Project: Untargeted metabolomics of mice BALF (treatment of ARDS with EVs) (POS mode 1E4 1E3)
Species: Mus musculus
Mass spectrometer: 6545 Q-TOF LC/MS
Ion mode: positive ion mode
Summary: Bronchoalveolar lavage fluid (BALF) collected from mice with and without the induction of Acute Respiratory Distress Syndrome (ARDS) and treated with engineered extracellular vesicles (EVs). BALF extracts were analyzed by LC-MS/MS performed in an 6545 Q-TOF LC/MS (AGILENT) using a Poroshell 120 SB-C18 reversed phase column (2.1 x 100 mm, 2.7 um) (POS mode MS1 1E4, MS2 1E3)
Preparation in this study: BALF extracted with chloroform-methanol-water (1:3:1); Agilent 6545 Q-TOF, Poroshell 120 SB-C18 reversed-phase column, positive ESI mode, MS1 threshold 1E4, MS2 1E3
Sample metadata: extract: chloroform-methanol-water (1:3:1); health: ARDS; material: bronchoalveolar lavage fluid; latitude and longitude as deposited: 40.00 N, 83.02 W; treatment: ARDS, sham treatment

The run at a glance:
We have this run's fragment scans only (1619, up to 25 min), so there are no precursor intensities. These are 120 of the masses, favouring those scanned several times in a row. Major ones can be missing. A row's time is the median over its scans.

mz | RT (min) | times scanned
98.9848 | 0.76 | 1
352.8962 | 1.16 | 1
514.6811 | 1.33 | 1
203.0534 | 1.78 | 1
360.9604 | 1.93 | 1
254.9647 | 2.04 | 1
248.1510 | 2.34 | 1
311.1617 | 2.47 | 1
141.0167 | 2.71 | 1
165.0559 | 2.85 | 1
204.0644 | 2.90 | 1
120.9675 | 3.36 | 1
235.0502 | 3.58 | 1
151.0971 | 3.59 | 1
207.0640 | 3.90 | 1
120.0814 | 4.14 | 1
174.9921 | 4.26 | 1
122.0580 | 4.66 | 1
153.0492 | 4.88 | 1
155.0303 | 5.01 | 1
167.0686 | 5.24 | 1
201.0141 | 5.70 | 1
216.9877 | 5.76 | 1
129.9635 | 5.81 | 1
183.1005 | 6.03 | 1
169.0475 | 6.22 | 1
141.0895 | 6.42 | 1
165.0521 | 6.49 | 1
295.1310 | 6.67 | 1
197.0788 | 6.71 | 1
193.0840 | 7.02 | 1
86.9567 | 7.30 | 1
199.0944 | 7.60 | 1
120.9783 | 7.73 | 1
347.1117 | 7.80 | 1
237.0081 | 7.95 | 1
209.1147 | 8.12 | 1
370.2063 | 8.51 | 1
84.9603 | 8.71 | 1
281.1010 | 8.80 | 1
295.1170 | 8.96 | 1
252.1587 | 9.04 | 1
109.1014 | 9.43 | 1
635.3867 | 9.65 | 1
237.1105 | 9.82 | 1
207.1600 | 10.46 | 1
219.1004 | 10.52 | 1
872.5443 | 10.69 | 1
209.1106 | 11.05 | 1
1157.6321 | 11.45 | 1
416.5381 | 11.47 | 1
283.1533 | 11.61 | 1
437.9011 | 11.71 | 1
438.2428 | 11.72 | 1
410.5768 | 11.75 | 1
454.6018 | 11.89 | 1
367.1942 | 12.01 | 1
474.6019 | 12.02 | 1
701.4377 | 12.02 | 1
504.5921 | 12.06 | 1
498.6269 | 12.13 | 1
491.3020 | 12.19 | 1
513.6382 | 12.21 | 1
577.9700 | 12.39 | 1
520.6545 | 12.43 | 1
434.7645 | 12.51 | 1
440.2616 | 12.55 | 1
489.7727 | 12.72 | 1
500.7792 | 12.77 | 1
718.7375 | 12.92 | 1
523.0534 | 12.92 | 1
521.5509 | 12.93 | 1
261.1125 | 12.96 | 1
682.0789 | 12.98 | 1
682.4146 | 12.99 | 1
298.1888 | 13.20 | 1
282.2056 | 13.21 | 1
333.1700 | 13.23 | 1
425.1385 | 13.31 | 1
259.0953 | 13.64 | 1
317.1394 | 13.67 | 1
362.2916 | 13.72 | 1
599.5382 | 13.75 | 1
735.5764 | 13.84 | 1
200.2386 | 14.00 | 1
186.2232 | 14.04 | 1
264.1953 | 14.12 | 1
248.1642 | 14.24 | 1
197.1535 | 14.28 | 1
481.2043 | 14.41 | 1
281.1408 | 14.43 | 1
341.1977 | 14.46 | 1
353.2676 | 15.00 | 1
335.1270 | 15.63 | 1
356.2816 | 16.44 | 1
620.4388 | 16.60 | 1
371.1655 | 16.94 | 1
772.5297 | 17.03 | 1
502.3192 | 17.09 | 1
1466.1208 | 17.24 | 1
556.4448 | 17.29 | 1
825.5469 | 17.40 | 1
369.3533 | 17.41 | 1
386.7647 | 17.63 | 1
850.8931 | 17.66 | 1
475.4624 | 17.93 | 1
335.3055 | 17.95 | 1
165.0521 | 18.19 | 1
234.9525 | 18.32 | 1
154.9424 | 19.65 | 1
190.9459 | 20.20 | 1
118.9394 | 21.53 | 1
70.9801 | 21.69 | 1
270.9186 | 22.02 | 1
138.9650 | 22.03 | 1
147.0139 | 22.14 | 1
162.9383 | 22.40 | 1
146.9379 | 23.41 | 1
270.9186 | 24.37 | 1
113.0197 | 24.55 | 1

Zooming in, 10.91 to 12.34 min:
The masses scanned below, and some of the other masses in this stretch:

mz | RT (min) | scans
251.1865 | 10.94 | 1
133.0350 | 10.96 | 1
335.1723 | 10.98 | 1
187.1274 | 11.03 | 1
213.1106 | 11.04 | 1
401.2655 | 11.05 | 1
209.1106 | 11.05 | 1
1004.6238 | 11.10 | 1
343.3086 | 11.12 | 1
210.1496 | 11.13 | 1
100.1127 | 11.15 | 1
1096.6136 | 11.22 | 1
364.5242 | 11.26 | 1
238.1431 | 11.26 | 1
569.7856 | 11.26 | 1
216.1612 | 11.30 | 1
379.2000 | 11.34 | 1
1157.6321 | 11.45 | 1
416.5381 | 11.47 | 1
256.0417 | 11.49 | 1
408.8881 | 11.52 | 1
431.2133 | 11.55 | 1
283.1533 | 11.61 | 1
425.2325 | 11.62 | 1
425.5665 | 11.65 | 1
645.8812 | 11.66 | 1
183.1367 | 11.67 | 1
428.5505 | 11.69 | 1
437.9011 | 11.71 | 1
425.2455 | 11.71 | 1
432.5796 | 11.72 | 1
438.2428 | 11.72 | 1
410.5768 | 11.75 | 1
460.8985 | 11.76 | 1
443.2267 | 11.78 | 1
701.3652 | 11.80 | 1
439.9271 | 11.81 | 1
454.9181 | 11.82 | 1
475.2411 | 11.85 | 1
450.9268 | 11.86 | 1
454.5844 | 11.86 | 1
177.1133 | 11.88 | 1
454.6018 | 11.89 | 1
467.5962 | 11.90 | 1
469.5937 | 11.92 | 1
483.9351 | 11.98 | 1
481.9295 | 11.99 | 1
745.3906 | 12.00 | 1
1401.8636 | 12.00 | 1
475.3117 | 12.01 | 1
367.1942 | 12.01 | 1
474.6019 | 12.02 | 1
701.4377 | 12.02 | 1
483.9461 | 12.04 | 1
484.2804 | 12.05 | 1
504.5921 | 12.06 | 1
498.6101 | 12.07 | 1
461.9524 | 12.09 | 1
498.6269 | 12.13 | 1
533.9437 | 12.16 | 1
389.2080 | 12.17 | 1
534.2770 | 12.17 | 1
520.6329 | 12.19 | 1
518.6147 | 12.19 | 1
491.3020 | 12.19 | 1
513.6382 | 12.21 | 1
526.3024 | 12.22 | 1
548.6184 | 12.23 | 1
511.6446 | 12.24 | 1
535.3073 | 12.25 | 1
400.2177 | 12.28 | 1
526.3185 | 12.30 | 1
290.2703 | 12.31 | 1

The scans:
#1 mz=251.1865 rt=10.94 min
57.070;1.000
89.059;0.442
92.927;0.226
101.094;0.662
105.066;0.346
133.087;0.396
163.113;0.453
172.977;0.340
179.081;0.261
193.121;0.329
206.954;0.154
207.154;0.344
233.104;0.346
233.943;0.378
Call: Likely formula C12H26O5 ([M+H]+, ion C12H27O5+). Some main peaks are unassigned, so the spectrum may be mixed.

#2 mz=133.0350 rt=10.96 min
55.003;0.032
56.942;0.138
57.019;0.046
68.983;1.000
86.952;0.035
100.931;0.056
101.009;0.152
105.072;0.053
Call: Reads as magnesium adduct ion (MgC3H9O4+). Estimated probability 0.74.

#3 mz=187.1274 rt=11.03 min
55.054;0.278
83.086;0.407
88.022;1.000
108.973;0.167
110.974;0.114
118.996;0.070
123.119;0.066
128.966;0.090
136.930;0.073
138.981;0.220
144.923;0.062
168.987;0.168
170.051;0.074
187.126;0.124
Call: [M+H]+ of C9H18N2S; best candidate, uncertain: 3-cyclohexyl-1,1-dimethylthiourea, CN(C)C(=S)NC1CCCCC1. The call may need more than this one scan. Estimated probability 0.51.
Peak assignments:
- 187.126 C9H19N2S+ precursor
- 88.022 C3H6NS+ (loss of C6H13N)
- 83.086 C6H11+
- 55.054 C4H7+
Candidates for C9H18N2S [M+H]+, with the chance of each:
- 3-cyclohexyl-1,1-dimethylthiourea, CN(C)C(=S)NC1CCCCC1 0.51
- not listed 0.49

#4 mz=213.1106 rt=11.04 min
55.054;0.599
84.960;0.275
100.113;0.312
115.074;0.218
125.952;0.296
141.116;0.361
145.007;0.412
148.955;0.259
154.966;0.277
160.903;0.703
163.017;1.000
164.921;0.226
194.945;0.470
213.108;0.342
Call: Tentative composition C9H18NaO4+. This ion alone may not settle the call. Some main peaks are unassigned, so the spectrum may be mixed.

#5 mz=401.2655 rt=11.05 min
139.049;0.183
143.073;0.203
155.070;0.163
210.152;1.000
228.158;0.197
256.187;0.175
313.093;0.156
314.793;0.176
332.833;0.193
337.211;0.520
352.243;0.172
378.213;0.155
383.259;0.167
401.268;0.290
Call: Unassigned.

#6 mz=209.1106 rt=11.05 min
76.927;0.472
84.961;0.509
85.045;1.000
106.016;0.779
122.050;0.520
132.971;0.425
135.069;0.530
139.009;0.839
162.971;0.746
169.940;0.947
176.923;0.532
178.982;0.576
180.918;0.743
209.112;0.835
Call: Unknown.

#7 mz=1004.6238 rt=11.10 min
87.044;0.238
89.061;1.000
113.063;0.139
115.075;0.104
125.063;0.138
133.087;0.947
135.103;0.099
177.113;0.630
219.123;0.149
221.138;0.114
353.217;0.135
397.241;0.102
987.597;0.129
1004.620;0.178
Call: Mass differences fit NH3 to 987.597.

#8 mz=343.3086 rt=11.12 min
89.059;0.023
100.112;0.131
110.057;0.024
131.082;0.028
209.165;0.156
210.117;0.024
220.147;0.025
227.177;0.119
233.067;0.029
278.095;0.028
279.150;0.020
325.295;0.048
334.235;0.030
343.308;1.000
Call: Ion formula C18H39N4O2+; adduct and structure open. This scan alone may not settle the call.

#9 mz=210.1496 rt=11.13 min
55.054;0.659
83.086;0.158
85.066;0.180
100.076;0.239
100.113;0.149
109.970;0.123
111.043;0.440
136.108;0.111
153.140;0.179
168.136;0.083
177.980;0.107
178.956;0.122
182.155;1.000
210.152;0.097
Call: Ion formula C12H20NO2+; adduct and structure open. Estimated probability 0.99.
Peak assignments:
- 210.152 C12H20NO2+ precursor
- 182.155 C11H20NO+ (loss of CO)
- 100.113 C6H14N+
- 100.076 C5H10NO+
- 85.066 C5H9O+
- 83.086 C6H11+
- 55.054 C4H7+

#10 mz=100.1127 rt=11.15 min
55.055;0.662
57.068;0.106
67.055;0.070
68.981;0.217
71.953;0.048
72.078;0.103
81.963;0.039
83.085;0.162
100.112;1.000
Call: Ion formula C6H14N+; adduct and structure open. Estimated probability 1.00. Likely class: Organonitrogen compounds.
Peak assignments:
- 100.112 C6H14N+ precursor
- 83.085 C6H11+ (loss of NH3)
- 55.055 C4H7+ (loss of C2H7N)

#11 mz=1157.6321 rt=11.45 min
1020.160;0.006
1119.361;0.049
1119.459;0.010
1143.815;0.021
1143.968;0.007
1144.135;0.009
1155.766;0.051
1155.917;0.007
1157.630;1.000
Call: Tentative composition C50H102KO26+. This ion alone may not settle the call.

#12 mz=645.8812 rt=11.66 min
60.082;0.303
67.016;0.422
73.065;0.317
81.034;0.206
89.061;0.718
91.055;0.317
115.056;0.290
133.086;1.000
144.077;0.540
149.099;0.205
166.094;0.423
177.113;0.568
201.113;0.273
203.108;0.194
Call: Unassigned.

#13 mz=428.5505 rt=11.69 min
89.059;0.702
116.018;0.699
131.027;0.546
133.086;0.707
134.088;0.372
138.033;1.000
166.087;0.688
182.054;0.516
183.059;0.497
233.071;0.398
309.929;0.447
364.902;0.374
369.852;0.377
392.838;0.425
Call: No annotation.

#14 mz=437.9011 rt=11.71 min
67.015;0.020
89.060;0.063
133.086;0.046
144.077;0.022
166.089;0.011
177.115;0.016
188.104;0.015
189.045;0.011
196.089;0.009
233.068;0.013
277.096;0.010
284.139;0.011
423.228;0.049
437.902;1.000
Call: Unassigned.

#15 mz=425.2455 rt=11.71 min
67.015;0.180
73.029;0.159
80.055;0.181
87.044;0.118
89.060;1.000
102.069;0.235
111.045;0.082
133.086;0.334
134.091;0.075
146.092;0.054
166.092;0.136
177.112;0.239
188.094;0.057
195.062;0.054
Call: No annotation.

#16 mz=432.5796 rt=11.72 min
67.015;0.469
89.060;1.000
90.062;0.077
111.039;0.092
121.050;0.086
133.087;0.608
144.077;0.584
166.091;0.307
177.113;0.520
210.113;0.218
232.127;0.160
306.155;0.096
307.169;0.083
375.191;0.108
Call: Unknown.

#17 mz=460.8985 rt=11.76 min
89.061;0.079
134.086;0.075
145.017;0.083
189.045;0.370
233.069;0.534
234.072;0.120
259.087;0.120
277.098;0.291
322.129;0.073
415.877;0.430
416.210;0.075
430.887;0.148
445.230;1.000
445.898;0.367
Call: Mass differences fit CH2O to 430.887, CH3NO to 415.877.

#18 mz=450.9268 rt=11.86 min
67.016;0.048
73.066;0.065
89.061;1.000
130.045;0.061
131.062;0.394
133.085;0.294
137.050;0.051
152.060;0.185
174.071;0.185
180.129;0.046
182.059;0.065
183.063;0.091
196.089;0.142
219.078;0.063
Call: No annotation.

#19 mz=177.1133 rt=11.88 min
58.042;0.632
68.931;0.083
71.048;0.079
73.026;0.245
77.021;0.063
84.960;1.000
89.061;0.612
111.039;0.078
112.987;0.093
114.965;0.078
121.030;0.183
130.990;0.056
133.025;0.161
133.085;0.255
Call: Tentative composition C8H17O4+. Some main peaks are unassigned, so the spectrum may be mixed.

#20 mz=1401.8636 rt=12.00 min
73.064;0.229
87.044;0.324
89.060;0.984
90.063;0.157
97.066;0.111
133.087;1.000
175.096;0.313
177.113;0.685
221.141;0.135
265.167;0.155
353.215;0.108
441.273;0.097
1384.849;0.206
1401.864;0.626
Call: Not annotated.

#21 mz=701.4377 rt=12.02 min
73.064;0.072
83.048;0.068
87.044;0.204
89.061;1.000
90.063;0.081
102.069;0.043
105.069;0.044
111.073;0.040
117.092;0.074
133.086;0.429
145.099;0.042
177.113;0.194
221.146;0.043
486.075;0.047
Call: No annotation.

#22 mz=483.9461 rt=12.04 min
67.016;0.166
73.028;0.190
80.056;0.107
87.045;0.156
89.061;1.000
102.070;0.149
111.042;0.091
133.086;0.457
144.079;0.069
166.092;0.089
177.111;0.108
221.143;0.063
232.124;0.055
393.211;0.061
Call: No confident match or formula.

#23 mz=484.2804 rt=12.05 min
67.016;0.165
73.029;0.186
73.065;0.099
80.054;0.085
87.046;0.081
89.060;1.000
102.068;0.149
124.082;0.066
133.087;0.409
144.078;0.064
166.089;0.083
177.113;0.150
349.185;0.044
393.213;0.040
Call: No annotation.

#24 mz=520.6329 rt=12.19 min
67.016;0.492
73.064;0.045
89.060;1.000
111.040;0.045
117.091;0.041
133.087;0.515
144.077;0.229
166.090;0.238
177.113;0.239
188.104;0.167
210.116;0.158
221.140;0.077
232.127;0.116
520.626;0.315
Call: Unknown.

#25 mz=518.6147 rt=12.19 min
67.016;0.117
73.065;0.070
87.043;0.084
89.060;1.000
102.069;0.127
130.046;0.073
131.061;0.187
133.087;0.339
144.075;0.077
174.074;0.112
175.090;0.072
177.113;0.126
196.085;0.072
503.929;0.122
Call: No annotation.

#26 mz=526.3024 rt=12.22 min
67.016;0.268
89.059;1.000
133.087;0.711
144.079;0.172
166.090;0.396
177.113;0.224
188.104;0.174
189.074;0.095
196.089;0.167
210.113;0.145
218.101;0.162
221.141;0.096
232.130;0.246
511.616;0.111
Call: Unassigned.

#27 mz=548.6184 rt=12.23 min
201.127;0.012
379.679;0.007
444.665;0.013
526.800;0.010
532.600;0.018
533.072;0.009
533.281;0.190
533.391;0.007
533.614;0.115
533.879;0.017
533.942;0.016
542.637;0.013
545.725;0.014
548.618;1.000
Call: Reads as inorganic or metal-containing ion. Estimated probability 0.65.

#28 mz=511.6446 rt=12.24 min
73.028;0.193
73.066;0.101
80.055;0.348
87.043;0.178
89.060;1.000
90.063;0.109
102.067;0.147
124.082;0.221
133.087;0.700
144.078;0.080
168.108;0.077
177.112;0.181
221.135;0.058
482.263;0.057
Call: Unknown.

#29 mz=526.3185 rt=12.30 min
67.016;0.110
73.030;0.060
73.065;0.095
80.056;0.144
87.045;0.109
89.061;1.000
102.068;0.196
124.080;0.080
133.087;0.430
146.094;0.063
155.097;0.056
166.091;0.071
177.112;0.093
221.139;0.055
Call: Not annotated.

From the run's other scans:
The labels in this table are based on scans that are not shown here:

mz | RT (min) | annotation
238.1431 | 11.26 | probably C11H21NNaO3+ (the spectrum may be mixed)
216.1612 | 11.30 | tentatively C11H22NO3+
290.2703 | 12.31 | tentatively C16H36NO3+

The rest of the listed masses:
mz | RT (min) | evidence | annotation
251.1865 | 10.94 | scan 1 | probably C12H26O5 [M+H]+ (the spectrum may be mixed)
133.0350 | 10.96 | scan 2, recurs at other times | probably a magnesium adduct ion (perhaps background, or a peak's tail)
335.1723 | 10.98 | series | probably an ethoxylated polymer, one of a series with steps of C2H4O
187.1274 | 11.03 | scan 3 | tentatively 3-cyclohexyl-1,1-dimethylthiourea, C9H18N2S [M+H]+
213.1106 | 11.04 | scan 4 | tentatively C9H18NaO4+ (the spectrum may be mixed)
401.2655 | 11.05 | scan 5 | unassigned
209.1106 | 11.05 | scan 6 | unassigned
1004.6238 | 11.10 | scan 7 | unassigned
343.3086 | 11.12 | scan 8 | probably C18H39N4O2+
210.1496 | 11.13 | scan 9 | C12H20NO2+
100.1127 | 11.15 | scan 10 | C6H14N+
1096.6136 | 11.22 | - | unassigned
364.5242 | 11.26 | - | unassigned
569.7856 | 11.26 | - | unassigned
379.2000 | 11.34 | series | probably an ethoxylated polymer, one of a series with steps of C2H4O
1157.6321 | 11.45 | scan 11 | tentatively C50H102KO26+
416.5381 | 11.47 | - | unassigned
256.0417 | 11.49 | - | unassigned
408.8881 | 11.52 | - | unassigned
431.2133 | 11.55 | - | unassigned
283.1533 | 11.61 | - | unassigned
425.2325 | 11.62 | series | probably an ethoxylated polymer, one of a series with steps of C2H4O
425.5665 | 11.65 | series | probably an ethoxylated polymer, one of a series with steps of C2H4O
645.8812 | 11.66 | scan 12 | unassigned
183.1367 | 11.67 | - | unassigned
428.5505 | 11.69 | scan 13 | unassigned
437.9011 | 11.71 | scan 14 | unassigned
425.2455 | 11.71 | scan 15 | unassigned
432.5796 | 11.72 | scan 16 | unassigned
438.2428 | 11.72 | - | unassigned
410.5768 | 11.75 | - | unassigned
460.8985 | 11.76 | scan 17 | unassigned
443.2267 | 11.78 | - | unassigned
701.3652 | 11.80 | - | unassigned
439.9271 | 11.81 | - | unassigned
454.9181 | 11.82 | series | probably an ethoxylated polymer, one of a series with steps of C2H4O
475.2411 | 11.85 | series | probably an ethoxylated polymer, one of a series with steps of C2H4O
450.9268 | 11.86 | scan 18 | unassigned
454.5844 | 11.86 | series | probably an ethoxylated polymer, one of a series with steps of C2H4O
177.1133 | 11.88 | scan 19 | tentatively C8H17O4+ (the spectrum may be mixed)
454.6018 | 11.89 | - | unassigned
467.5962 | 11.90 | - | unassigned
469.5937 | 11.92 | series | probably an ethoxylated polymer, one of a series with steps of C2H4O
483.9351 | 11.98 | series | probably an ethoxylated polymer, one of a series with steps of C2H4O
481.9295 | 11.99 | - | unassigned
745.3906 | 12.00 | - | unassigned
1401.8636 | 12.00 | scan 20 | unassigned
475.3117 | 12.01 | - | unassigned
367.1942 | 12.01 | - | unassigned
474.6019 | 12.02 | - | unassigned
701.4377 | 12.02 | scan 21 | unassigned
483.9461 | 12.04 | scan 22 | unassigned
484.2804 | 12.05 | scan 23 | unassigned
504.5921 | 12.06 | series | probably an ethoxylated polymer, one of a series with steps of C2H4O
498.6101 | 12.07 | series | probably an ethoxylated polymer, one of a series with steps of C2H4O
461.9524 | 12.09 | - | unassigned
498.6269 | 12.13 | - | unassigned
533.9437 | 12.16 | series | probably an ethoxylated polymer, one of a series with steps of C2H4O
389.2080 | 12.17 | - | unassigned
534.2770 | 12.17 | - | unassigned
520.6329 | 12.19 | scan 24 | unassigned
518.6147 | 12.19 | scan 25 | unassigned
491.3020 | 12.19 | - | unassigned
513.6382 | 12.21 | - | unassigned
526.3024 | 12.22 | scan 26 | unassigned
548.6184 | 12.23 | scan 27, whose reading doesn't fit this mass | probably an ethoxylated polymer, one of a series with steps of C2H4O
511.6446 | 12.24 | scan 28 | unassigned
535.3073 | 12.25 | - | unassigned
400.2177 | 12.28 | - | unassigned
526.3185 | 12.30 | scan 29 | unassigned